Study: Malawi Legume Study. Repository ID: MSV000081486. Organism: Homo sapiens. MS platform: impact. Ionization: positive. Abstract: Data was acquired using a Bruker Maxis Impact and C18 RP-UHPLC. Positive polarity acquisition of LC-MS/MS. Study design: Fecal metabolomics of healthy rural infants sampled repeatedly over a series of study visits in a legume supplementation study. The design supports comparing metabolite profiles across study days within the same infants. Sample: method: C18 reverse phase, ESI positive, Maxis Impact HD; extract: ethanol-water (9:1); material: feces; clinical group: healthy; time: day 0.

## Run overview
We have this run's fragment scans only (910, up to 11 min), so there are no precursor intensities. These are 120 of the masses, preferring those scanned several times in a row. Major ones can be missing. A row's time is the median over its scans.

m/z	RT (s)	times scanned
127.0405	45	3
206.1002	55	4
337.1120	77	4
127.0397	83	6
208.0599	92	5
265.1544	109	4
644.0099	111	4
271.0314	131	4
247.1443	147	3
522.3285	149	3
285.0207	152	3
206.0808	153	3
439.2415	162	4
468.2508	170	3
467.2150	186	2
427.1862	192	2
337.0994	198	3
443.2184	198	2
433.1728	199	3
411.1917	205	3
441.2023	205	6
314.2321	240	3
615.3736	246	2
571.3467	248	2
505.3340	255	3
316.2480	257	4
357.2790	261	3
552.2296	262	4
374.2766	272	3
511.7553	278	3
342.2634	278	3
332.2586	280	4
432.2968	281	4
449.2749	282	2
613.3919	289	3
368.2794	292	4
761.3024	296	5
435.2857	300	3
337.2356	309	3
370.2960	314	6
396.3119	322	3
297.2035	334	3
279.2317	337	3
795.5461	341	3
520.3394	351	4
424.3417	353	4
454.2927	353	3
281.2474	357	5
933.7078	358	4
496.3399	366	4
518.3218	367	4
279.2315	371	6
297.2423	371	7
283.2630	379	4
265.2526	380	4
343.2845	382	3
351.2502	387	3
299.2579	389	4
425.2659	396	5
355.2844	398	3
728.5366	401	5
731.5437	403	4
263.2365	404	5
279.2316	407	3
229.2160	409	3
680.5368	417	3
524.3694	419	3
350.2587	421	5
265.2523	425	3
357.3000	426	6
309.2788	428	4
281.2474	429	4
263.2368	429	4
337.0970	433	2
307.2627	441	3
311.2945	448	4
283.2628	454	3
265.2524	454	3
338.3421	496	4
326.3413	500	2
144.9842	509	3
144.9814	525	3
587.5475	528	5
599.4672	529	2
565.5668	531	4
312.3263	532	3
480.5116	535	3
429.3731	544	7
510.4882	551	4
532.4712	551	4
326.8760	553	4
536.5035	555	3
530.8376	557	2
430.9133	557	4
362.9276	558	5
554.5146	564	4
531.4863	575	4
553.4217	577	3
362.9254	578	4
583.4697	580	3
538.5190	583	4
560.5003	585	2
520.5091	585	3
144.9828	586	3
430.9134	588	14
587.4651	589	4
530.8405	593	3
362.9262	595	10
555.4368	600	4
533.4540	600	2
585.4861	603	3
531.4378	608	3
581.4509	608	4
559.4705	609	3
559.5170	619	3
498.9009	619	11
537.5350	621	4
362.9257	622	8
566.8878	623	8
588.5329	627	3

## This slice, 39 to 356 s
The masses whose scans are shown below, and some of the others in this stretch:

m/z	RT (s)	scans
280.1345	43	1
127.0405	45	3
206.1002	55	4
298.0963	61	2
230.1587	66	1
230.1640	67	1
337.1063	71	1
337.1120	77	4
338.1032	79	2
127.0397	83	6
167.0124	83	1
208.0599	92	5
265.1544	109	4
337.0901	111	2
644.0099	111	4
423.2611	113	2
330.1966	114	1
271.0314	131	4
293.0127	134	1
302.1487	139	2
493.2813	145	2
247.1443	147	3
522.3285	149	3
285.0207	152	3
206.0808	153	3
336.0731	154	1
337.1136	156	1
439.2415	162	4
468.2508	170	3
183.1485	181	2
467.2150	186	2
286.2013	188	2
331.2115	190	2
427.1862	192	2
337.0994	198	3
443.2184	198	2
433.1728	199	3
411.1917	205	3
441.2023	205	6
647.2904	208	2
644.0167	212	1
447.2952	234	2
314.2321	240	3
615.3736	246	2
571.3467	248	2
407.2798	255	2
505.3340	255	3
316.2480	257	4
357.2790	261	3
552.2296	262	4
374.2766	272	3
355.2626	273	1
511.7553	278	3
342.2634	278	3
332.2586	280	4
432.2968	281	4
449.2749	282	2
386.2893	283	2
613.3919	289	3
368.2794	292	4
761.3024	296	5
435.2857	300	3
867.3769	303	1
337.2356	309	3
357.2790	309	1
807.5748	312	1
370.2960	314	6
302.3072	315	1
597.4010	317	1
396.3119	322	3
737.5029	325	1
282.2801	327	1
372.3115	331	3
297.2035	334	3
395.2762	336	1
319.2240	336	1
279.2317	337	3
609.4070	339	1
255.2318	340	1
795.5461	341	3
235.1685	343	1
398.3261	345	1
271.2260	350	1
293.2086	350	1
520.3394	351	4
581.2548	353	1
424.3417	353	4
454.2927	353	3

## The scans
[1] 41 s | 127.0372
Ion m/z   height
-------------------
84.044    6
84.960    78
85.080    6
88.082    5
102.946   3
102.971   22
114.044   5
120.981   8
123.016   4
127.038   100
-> Likely inorganic or metal-containing ion. Confidence 0.80.

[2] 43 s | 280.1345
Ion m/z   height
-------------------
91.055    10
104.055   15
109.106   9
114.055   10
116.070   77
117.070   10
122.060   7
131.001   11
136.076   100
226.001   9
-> Low-mass fragments fit 136.076 C8H10NO+, 117.070 C9H9+, 116.070 C5H10NO2+, 114.055 C5H8NO2+, 91.055 C7H7+.

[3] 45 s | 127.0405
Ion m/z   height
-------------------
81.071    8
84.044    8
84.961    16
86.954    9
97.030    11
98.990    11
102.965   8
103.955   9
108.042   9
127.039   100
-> Likely inorganic or metal-containing ion. This scan alone may not settle the call. Confidence 0.78.

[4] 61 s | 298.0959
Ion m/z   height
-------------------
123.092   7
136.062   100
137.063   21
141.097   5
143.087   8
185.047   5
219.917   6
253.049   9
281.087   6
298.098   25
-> Fragments: 136.062 C5H6N5+, 123.092 C7H11N2+. Tentatively 5'-methylthioadenosine, CSCC1OC(n2cnc3c(N)ncnc32)C(O)C1O or a related isomer (C11H15N5O3S, [M+H]+). Confidence 0.58. Likely class: 5'-deoxyribonucleosides.
Chance of each structure for C11H15N5O3S [M+H]+: 0.23 5'-methylthioadenosine, CSCC1OC(n2cnc3c(N)ncnc32)C(O)C1O; 0.77 not listed

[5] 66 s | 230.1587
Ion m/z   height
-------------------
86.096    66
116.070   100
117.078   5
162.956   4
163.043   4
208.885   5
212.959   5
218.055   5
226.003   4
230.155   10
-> Ion formula probably C11H21N2O3+. What was isolated is the M+1 isotope of that ion. Confidence 0.65.

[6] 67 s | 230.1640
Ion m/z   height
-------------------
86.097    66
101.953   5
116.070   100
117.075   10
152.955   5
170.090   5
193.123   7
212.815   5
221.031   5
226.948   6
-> Low-mass fragments fit 86.097 C5H12N+.

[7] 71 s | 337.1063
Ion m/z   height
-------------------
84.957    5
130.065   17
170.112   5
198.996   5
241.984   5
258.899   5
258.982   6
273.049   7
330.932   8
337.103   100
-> Ion formula probably C18H18NaO5+. Another ion of the same compound would help confirm this.

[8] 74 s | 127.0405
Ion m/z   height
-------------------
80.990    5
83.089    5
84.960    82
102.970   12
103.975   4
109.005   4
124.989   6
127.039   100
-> Likely inorganic or metal-containing ion. Confidence 0.80.

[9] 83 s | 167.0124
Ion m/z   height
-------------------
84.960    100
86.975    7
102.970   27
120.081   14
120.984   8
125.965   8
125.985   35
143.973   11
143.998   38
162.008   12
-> Likely inorganic or metal-containing ion. Confidence 0.80.

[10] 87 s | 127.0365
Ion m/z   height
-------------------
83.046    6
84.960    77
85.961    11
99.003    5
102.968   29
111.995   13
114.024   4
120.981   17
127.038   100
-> Likely inorganic or metal-containing ion. Confidence 0.80.

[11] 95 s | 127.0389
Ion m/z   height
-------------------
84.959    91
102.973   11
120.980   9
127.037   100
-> Ion formula probably C6H7O3+. This scan alone may not settle the call. Much of the strong signal is not assigned to this ion.

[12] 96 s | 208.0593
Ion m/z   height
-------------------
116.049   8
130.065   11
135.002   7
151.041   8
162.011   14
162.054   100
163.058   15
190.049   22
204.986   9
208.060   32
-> Neutral losses: H2O to 190.049, CH2O2 to 162.054. Likely formula C10H9NO4 ([M+H]+, ion C10H10NO4+). This scan alone may not settle the call. Confidence 0.92.

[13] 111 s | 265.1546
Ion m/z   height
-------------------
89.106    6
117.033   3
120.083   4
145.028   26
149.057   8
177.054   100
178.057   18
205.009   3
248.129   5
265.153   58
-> Tentatively Feruloylputrescine, COc1cc(C=CC(=O)NCCCCN)ccc1O or a related isomer (C14H20N2O3, [M+H]+). This scan alone may not settle the call. Confidence 0.69.
Chance of each structure for C14H20N2O3 [M+H]+: 0.40 Feruloylputrescine, COc1cc(C=CC(=O)NCCCCN)ccc1O; 0.20 COc1ccc(C=CC(=O)NCCCCN)cc1O; 0.40 not listed

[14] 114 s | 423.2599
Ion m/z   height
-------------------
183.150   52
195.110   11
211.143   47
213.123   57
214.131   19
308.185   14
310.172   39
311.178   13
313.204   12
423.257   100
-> Peaks explained: 308.185 C17H26NO4+, 213.123 C10H17N2O3+, 211.143 C11H19N2O2+, 183.150 C10H19N2O+. Ion formula probably C21H35N4O5+. Confidence 0.80.
Chance of each structure for C21H34N4O5 [M+H]+: 0.06 CC(C)CC(N)C(=O)N1CCCC1C(=O)N1CCCC1C(=O)N1CCCC1C(=O)O (in silico); 0.05 CCC(C)C(N)C(=O)N1CCCC1C(=O)N1CCCC1C(=O)N1CCCC1C(=O)O (in silico); 0.89 not listed

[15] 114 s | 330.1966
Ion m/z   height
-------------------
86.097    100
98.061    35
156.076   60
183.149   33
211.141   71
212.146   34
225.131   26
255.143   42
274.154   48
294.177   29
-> Low-mass fragments fit 156.076 C6H10N3O2+.

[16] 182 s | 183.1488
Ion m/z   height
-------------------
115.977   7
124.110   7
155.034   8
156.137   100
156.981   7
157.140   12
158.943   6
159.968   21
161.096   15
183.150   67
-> Neutral losses: HCN to 156.137. Ion formula probably C10H19N2O+. Confidence 0.74.

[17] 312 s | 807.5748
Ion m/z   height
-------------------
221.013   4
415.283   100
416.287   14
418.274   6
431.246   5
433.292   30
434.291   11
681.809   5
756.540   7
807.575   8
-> The ion is C48H80NaO8+. Confidence 0.98.

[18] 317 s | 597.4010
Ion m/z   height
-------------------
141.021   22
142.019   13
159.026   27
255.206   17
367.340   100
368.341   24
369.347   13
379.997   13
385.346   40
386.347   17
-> Ion formula probably C33H57O9+. This scan alone may not settle the call.

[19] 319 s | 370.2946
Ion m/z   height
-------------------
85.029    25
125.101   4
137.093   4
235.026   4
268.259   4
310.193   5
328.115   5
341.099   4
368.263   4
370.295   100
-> Ion formula probably C21H40NO4+.

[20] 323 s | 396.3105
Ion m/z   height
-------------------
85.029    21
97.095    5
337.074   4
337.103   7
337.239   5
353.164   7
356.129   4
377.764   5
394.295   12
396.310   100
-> Lipid: CAR 16:2 (C23H41NO4, [M+H]+). Double-bond position and branching are not determined.

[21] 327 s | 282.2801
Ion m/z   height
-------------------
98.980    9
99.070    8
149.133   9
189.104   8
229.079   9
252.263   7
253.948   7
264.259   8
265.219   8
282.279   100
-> The ion is C18H36NO+. This scan alone may not settle the call.

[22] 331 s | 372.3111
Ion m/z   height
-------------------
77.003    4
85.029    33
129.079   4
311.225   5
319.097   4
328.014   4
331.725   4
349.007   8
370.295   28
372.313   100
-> Low-mass fragments fit 85.029 C4H5O2+. Tentative formulas, best first: C21H42NO4+, score 0.20.

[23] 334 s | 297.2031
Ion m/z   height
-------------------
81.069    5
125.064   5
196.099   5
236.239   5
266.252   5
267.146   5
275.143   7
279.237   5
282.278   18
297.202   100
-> The ion is C15H30NaO4+. Another ion of the same compound would help confirm this.

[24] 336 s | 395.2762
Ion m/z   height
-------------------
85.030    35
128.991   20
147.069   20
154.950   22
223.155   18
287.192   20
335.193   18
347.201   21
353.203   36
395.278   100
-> The ion is C21H40NaO5+. Another ion of the same compound would help confirm this. Much of the strong signal is not assigned to this ion.

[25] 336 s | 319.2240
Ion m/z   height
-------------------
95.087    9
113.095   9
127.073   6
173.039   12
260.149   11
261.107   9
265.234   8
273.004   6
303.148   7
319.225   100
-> Ion formula probably C18H32NaO3+. This scan alone may not settle the call.

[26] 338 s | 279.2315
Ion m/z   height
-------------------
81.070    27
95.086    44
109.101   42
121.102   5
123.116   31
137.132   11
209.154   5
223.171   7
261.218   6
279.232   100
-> Fragment formulas: 209.154 C13H21O2+, 137.132 C10H17+, 123.116 C9H15+, 109.101 C8H13+, 95.086 C7H11+, 81.070 C6H9+. The ion is C18H31O2+. Confidence 1.00. Likely class: Fatty Acyls.

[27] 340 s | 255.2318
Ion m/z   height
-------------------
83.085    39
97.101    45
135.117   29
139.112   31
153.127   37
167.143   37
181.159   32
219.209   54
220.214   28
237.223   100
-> Assigned product ions: 219.209 C16H27+, 181.159 C12H21O+, 167.143 C11H19O+, 153.127 C10H17O+, 97.101 C7H13+, 83.085 C6H11+. The ion is C16H31O2+. Confidence 1.00. Likely class: Fatty Acyls.

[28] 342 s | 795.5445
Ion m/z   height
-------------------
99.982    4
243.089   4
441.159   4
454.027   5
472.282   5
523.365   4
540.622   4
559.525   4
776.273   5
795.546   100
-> Ion formula probably C39H80NaO14+. Another ion of the same compound would help confirm this.

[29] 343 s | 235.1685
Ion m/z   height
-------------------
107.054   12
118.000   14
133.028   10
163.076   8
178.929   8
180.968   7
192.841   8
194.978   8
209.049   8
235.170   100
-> Ion formula probably C15H23O2+. This scan alone may not settle the call.

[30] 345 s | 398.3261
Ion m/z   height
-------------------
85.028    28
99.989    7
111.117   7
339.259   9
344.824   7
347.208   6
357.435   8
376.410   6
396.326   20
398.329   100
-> Low-mass fragments fit 111.117 C8H15+, 85.028 C4H5O2+.

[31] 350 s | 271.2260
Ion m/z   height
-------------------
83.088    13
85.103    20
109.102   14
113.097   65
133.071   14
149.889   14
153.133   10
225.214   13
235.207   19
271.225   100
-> No annotation.

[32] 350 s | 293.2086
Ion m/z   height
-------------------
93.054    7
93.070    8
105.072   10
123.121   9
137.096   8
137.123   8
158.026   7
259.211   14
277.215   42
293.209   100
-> The ion is C16H30NaO3+. Another ion of the same compound would help confirm this.

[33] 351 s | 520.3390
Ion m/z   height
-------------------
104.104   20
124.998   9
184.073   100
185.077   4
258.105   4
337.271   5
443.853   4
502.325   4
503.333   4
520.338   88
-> A weak lead: LPC 18:2, C26H50NO7P, [M+H]+. This scan alone may not settle the call. Confidence 0.54.

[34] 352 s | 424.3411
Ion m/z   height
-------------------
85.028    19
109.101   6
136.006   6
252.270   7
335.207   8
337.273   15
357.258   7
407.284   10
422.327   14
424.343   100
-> Assigned ions: 337.273 C21H37O3+, 109.101 C8H13+, 85.028 C4H5O2+. Ion formula probably C25H46NO4+.

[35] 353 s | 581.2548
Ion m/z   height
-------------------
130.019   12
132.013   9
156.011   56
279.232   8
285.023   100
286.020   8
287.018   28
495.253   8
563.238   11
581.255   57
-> Tentative formulas, best first: C27H42N4O6PS+, score 0.12.

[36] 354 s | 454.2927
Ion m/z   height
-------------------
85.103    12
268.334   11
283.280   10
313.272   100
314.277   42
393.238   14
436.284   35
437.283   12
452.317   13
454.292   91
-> Fragment formulas: 393.238 C19H38O6P+, 313.272 C19H37O3+. Lipid: LPE 16:0 (C21H44NO7P, [M+H]+).

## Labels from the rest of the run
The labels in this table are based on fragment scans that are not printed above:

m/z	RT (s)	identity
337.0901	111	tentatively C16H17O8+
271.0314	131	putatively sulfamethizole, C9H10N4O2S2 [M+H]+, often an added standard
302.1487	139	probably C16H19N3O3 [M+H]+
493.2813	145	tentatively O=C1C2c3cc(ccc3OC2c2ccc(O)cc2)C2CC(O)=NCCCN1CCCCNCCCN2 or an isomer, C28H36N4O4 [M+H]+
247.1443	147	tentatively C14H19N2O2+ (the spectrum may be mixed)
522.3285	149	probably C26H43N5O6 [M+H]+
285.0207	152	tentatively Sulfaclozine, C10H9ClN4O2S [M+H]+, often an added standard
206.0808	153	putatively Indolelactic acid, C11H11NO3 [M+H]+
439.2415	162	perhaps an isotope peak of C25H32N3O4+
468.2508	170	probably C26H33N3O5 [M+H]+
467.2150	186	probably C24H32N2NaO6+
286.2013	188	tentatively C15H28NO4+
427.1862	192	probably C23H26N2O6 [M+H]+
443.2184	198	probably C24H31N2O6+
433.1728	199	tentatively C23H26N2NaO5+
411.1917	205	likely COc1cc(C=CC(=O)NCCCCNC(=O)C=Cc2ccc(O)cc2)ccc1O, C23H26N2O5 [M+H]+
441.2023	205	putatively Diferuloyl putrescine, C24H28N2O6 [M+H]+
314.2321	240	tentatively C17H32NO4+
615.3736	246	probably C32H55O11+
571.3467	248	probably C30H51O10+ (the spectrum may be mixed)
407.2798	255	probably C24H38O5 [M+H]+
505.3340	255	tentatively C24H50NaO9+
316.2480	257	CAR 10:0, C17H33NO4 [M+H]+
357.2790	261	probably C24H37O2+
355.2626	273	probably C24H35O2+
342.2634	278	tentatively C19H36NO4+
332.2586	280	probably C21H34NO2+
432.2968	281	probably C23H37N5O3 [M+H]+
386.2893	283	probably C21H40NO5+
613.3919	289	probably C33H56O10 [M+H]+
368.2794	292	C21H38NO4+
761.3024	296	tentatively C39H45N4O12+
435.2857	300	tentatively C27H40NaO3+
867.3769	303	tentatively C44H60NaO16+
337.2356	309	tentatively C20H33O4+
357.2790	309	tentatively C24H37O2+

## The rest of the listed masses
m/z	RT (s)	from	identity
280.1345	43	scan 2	no label
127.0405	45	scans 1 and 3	probably an inorganic or metal-containing ion
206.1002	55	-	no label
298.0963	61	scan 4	tentatively 5'-methylthioadenosine or an isomer, C11H15N5O3S [M+H]+
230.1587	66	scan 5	perhaps an isotope peak of C11H21N2O3+
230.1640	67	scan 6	no label
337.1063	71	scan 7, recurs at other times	tentatively C18H18NaO5+ (perhaps background, or a peak's tail)
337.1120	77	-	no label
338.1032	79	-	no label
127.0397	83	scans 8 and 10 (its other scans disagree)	probably an inorganic or metal-containing ion
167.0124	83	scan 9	probably an inorganic or metal-containing ion
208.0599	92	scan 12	probably C10H9NO4 [M+H]+
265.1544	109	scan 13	tentatively Feruloylputrescine or an isomer, C14H20N2O3 [M+H]+
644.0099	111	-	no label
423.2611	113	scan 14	tentatively C21H35N4O5+
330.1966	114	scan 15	no label
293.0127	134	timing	probably [M+Na]+ of the molecule that gives 271.0314 (putatively sulfamethizole), often an added standard
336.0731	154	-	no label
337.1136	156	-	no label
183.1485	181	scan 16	tentatively C10H19N2O+
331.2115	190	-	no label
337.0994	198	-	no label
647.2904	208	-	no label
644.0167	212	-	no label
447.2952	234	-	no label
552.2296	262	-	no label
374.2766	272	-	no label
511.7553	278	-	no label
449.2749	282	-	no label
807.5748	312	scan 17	C48H80NaO8+
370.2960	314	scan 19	tentatively C21H40NO4+
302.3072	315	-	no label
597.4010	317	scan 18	tentatively C33H57O9+
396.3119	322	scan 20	CAR 16:2, C23H41NO4 [M+H]+
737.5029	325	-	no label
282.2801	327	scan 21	probably C18H36NO+
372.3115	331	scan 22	no label
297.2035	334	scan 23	probably C15H30NaO4+
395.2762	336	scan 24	probably C21H40NaO5+ (the spectrum may be mixed)
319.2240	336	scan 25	tentatively C18H32NaO3+
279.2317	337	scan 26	C18H31O2+
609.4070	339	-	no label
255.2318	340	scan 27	C16H31O2+
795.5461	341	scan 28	tentatively C39H80NaO14+
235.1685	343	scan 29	tentatively C15H23O2+
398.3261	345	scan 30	no label
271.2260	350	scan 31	no label
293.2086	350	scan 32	probably C16H30NaO3+
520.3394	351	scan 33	tentatively LPC 18:2, C26H50NO7P [M+H]+
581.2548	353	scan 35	no label
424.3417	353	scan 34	tentatively C25H46NO4+
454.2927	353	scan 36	LPE 16:0, C21H44NO7P [M+H]+

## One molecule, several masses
- At 131 s, 2 masses probably come from one molecule, putatively sulfamethizole (C9H10N4O2S2), often an added standard: 271.0314 [M+H]+ and 293.0127 [M+Na]+.